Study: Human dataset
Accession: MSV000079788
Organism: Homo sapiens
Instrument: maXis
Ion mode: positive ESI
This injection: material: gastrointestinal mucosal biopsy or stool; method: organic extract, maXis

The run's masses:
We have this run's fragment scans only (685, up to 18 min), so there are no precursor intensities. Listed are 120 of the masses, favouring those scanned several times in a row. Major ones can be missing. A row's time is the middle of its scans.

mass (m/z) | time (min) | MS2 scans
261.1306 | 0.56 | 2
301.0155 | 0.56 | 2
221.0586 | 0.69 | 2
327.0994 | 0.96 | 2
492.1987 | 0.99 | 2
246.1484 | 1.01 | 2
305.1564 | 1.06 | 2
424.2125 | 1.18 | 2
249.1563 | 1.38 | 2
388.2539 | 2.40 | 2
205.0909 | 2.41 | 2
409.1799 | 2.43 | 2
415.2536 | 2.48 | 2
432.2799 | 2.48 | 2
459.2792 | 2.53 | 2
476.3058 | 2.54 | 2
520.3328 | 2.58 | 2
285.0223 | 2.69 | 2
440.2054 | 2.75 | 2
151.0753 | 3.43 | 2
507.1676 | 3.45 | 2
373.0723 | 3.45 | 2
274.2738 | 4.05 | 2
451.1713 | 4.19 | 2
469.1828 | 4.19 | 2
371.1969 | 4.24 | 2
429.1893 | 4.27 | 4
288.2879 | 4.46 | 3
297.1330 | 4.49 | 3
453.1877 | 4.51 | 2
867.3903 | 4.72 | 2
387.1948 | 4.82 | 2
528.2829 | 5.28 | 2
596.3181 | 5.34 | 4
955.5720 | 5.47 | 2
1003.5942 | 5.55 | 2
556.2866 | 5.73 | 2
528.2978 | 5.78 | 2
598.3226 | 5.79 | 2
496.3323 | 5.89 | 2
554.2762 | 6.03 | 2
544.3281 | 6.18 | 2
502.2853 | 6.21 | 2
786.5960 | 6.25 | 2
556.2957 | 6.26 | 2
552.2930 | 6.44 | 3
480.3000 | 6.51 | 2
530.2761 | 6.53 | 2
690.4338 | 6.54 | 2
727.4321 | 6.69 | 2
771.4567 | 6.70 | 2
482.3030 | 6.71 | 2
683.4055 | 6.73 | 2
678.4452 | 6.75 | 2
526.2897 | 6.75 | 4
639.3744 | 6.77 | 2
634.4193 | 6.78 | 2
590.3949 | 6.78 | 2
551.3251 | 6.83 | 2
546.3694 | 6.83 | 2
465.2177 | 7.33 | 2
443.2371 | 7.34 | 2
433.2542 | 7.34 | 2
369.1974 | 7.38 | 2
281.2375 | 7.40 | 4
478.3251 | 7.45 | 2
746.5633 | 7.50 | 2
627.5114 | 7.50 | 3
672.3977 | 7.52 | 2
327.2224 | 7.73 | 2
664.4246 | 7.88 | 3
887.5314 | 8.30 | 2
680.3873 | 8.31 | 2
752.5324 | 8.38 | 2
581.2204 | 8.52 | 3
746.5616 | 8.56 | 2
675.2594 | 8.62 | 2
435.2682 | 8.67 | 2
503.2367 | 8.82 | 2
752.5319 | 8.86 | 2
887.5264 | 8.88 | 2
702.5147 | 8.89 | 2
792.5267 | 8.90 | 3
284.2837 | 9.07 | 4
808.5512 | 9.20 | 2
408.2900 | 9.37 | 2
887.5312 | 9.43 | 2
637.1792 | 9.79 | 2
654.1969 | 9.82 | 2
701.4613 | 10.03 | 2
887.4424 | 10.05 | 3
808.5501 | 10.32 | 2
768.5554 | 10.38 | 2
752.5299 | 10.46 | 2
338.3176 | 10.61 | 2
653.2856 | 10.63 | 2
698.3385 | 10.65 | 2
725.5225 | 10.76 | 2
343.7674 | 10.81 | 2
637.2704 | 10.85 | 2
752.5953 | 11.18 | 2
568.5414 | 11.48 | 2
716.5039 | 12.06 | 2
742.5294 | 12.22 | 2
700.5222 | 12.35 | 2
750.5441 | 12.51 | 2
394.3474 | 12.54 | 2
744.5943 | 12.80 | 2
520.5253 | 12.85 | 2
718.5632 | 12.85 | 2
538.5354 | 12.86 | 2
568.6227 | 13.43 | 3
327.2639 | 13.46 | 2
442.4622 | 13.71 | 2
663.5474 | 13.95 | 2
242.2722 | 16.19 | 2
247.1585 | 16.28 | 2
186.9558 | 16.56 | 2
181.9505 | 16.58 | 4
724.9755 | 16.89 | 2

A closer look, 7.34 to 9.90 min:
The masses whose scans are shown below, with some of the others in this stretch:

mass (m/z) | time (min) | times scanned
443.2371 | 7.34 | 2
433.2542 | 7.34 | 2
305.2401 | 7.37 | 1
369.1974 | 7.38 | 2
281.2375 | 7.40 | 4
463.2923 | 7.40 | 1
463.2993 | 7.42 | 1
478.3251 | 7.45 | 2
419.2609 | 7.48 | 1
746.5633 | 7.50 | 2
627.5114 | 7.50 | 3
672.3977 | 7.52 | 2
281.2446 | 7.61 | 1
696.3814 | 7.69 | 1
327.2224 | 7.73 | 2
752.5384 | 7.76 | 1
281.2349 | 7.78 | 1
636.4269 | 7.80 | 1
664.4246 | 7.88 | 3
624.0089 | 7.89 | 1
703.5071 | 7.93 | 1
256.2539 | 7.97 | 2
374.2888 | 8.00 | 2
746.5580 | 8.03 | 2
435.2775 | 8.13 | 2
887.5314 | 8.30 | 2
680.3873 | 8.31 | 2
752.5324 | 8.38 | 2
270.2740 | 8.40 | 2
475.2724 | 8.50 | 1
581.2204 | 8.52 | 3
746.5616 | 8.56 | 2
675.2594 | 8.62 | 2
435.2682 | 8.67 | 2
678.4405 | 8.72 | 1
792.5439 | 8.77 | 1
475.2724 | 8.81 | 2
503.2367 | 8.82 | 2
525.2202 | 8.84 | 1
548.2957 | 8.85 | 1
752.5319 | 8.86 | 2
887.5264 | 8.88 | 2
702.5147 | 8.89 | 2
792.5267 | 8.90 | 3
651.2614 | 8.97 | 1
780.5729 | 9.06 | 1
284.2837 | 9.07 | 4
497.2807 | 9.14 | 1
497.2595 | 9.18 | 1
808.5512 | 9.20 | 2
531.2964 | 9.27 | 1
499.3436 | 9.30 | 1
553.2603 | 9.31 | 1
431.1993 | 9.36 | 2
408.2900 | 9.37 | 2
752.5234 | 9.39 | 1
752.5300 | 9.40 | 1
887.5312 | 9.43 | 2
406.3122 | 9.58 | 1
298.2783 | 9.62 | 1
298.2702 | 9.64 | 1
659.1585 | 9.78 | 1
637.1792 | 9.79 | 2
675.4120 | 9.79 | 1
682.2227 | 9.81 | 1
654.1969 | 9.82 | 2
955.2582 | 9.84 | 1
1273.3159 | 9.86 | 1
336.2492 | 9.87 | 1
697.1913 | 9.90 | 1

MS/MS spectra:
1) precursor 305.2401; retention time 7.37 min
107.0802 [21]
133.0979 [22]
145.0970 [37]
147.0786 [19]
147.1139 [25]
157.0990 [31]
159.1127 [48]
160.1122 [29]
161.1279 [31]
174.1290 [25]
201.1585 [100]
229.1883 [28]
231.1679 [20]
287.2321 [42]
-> Low-mass fragments fit 107.0802 C3H11N2O2+. No confident formula. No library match.

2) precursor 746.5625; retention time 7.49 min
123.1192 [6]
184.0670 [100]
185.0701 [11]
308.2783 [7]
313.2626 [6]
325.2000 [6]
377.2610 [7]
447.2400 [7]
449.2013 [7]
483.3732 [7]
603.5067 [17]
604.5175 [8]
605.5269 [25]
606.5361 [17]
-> Best ion formula, uncertain: C41H81NO8P+. Some main peaks are unassigned, so the spectrum may be mixed.

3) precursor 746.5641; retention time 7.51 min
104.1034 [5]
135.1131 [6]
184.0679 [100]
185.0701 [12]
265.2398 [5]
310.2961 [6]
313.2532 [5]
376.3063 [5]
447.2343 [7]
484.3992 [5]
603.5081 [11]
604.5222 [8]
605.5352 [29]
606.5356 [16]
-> Best ion formula, uncertain: C41H81NO8P+. Some main peaks are unassigned, so the spectrum may be mixed.

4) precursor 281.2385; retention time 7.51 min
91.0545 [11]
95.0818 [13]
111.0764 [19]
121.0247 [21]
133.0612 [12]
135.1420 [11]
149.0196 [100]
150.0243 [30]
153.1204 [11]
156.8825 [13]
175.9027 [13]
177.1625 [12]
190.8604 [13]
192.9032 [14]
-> No confident formula. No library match.

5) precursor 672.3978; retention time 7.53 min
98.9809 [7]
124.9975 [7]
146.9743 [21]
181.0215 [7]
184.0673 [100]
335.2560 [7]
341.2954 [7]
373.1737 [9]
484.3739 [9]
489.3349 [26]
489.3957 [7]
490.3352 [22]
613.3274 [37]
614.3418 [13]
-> Precursor loses C3H9N to 613.3274. No confident formula. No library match.

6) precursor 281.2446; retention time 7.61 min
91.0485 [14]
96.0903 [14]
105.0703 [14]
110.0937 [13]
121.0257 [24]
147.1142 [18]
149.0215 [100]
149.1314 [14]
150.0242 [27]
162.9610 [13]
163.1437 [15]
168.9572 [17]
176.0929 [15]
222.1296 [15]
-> Best ion formula, uncertain: C18H33O2+. This scan alone may not settle the call. Some main peaks are unassigned, so the spectrum may be mixed.

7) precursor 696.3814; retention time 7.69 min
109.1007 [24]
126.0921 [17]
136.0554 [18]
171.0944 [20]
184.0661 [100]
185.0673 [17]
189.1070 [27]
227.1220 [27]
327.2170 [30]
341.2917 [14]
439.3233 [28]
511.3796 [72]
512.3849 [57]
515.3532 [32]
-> Low-mass fragments fit 126.0921 C7H12NO+, 109.1007 C8H13+. No confident formula. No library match.

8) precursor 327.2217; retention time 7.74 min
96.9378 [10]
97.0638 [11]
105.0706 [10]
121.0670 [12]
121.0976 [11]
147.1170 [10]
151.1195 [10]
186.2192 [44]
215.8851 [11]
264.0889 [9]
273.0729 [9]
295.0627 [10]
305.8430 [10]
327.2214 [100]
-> Low-mass fragments fit 147.1170 C11H15+, 105.0706 C8H9+. No confident formula. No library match.

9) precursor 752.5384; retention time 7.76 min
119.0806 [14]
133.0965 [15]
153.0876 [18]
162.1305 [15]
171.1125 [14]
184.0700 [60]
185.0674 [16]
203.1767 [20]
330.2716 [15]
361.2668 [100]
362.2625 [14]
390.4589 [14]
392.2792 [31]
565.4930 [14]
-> Low-mass fragments fit 119.0806 C4H11N2O2+. No confident formula. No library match.

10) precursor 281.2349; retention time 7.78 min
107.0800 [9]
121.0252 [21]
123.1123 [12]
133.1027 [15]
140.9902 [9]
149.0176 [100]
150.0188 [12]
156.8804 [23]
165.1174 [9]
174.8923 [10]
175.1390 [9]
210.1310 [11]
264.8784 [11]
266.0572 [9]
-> No confident formula. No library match.

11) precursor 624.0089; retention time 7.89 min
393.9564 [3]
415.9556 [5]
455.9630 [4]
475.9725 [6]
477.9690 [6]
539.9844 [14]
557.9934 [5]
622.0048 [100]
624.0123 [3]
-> Likely inorganic or metal-containing ion.

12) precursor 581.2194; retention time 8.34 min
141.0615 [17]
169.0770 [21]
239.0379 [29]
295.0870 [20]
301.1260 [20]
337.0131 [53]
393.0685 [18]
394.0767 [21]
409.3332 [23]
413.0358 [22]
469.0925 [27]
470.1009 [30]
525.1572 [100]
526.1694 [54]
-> Precursor loses C4H8 to 525.1572. No confident formula. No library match.

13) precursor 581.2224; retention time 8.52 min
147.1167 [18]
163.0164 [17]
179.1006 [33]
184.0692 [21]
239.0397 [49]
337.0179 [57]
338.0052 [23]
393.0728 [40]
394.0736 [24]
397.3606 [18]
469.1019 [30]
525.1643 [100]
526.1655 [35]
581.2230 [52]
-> Ion C32H32F3N2O5+; neutral C32H31F3N2O5, RDBE 17; structure open.
Assigned peaks: 179.1006 C6H15N2O4+; 393.0728 C23H12F3O3+; 469.1019 C24H16F3N2O5+; 525.1643 C28H24F3N2O5+; 581.2230 C32H32F3N2O5+ precursor

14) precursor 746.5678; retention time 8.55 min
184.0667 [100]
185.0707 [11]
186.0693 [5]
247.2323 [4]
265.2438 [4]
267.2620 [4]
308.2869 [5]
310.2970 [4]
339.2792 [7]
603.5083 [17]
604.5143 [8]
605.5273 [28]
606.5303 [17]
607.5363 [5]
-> The ion is C41H81NO8P+. Some main peaks are unassigned, so the spectrum may be mixed.

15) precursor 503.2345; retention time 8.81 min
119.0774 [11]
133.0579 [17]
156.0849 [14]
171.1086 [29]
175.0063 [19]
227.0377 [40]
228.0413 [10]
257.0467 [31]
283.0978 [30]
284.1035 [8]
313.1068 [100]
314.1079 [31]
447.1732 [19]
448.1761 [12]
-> Best ion formula, uncertain: C22H41NaO9P+. Another ion of the same compound would help confirm this.

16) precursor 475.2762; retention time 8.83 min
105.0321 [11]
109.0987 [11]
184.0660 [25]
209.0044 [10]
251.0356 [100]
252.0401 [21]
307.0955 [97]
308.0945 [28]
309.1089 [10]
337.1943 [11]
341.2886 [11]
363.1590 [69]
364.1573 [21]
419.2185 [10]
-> Best ion formula, uncertain: C22H45NaO7P+. This scan alone may not settle the call.

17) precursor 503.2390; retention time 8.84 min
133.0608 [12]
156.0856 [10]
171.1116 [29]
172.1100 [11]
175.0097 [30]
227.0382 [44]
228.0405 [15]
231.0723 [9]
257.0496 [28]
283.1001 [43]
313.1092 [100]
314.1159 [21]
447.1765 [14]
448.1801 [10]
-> Best ion formula, uncertain: C22H41NaO9P+. Another ion of the same compound would help confirm this.

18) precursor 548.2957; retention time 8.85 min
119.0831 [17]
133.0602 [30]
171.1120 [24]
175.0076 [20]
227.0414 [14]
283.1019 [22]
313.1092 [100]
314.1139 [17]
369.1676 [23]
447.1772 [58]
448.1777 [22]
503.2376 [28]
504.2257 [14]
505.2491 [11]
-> Tentatively the lipid LPS 20:3 (C26H46NO9P, [M+H]+). This scan alone may not settle the call.
Assigned peaks: 369.1676 C15H30O8P+; 447.1772 C20H32O9P+; 503.2376 C24H40O9P+

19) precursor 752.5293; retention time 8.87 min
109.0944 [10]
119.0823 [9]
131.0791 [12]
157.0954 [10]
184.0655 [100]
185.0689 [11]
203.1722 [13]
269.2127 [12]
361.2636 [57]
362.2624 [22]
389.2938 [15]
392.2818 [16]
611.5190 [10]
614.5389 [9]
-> No confident formula. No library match.

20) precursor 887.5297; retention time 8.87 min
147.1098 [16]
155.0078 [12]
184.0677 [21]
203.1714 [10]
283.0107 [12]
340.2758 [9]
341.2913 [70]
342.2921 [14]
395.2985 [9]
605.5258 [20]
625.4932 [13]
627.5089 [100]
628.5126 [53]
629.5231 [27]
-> No confident formula. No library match.

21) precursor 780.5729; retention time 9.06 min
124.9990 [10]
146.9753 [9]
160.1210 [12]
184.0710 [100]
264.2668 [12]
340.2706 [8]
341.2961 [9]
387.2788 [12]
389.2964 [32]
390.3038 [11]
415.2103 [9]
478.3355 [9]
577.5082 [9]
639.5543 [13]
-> Best ion formula, uncertain: C41H83NO10P+.
Assigned peaks: 124.9990 C2H6O4P+; 264.2668 C18H34N+; 639.5543 C39H75O6+

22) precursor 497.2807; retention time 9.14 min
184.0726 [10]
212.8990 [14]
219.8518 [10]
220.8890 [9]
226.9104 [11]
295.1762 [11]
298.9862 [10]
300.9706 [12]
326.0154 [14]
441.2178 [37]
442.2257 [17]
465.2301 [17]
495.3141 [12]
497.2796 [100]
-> Precursor loses C4H8 to 441.2178. No confident formula. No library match.

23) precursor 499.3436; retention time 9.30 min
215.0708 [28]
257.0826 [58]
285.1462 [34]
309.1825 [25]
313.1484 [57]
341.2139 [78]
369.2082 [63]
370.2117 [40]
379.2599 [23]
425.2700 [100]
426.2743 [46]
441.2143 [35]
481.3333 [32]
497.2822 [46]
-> Best ion formula, uncertain: C31H47O5+. This scan alone may not settle the call.

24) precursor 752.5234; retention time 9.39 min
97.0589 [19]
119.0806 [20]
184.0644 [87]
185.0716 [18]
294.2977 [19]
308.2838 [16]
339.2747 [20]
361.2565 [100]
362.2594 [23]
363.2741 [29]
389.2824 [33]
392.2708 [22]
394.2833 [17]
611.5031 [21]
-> Precursor loses C2H8NO4P to 611.5031. Low-mass fragments fit 119.0806 C4H11N2O2+. No confident formula. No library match.

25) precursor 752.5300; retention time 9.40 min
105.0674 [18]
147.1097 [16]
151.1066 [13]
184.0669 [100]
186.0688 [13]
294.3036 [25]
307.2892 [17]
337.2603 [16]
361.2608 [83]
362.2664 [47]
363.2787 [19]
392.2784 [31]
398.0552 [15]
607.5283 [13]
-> Low-mass fragments fit 151.1066 C5H15N2O3+. No confident formula. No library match.

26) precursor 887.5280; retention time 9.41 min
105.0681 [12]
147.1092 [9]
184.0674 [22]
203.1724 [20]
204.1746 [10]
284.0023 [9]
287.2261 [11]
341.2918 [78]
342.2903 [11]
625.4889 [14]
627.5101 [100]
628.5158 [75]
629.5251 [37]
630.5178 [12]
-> No confident formula. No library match.

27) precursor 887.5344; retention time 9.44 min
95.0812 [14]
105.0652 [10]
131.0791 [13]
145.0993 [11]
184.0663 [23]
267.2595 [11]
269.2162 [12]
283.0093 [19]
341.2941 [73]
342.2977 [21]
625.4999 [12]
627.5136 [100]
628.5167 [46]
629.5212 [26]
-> No confident formula. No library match.

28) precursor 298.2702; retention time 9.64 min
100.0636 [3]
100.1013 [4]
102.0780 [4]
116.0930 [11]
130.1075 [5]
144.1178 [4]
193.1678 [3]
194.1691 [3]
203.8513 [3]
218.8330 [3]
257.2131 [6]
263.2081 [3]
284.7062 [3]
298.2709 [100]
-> No confident formula. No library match.

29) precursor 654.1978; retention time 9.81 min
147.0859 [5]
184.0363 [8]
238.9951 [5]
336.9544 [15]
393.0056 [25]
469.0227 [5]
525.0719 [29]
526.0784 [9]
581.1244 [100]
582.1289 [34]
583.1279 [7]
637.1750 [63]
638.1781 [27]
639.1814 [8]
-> Precursor loses NH3 to 637.1750. Formula candidates: C24H36N3O18+ 0.29. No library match.

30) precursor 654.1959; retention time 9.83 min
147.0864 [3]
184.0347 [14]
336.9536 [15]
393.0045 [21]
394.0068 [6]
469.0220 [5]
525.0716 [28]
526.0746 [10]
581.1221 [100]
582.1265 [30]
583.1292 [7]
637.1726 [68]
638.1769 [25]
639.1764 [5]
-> Precursor loses NH3 to 637.1726. Formula candidates: C24H36N3O18+ 0.21. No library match.

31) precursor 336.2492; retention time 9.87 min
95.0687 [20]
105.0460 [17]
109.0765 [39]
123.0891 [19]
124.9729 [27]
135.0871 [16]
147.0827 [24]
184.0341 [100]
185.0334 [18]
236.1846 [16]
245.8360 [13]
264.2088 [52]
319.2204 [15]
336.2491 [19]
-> Low-mass fragments fit 109.0765 C6H9N2+. No confident formula. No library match.

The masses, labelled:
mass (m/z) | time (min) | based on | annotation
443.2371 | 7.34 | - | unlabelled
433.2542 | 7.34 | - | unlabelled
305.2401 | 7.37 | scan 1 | unlabelled
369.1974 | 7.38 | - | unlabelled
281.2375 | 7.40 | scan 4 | unlabelled
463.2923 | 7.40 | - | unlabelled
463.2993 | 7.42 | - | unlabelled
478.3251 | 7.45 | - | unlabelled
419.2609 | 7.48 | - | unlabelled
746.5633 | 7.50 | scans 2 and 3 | tentatively C41H81NO8P+ (the spectrum may be mixed)
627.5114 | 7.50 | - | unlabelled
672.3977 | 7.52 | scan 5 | unlabelled
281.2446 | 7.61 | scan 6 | tentatively C18H33O2+ (the spectrum may be mixed)
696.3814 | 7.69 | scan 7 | unlabelled
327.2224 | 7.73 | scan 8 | unlabelled
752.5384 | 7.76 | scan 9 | unlabelled
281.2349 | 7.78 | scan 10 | unlabelled
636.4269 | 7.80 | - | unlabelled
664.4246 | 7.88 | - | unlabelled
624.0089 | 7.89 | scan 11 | probably an inorganic or metal-containing ion
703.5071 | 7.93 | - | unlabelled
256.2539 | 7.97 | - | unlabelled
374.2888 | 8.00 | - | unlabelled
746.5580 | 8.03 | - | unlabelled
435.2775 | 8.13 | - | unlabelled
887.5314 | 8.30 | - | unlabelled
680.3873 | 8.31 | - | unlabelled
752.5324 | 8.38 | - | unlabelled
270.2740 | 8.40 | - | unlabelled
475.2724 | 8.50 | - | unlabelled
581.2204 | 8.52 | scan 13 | C32H32F3N2O5+
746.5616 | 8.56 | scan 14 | probably C41H81NO8P+ (the spectrum may be mixed)
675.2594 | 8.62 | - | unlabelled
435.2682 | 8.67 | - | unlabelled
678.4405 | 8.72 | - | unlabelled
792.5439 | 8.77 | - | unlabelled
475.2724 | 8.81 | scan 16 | tentatively C22H45NaO7P+
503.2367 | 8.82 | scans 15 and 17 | tentatively C22H41NaO9P+
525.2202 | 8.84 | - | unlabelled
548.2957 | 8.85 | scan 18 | tentatively LPS 20:3, C26H46NO9P [M+H]+
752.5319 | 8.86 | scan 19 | unlabelled
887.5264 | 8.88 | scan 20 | unlabelled
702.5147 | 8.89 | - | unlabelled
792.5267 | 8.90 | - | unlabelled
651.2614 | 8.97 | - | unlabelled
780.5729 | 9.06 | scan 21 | tentatively C41H83NO10P+
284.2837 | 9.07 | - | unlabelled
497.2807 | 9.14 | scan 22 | unlabelled
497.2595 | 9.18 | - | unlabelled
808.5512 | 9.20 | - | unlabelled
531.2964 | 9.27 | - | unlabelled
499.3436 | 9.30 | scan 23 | tentatively C31H47O5+
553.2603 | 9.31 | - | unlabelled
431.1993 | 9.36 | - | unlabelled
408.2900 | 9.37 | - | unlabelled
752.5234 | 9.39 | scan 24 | unlabelled
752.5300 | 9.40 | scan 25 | unlabelled
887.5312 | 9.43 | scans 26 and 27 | unlabelled
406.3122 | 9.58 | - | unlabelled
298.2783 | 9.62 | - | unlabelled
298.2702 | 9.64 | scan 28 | unlabelled
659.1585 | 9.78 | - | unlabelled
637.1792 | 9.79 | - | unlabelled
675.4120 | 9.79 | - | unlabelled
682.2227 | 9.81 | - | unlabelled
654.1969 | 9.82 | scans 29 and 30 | unlabelled
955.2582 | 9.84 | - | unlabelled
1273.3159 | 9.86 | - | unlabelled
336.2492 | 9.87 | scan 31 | unlabelled
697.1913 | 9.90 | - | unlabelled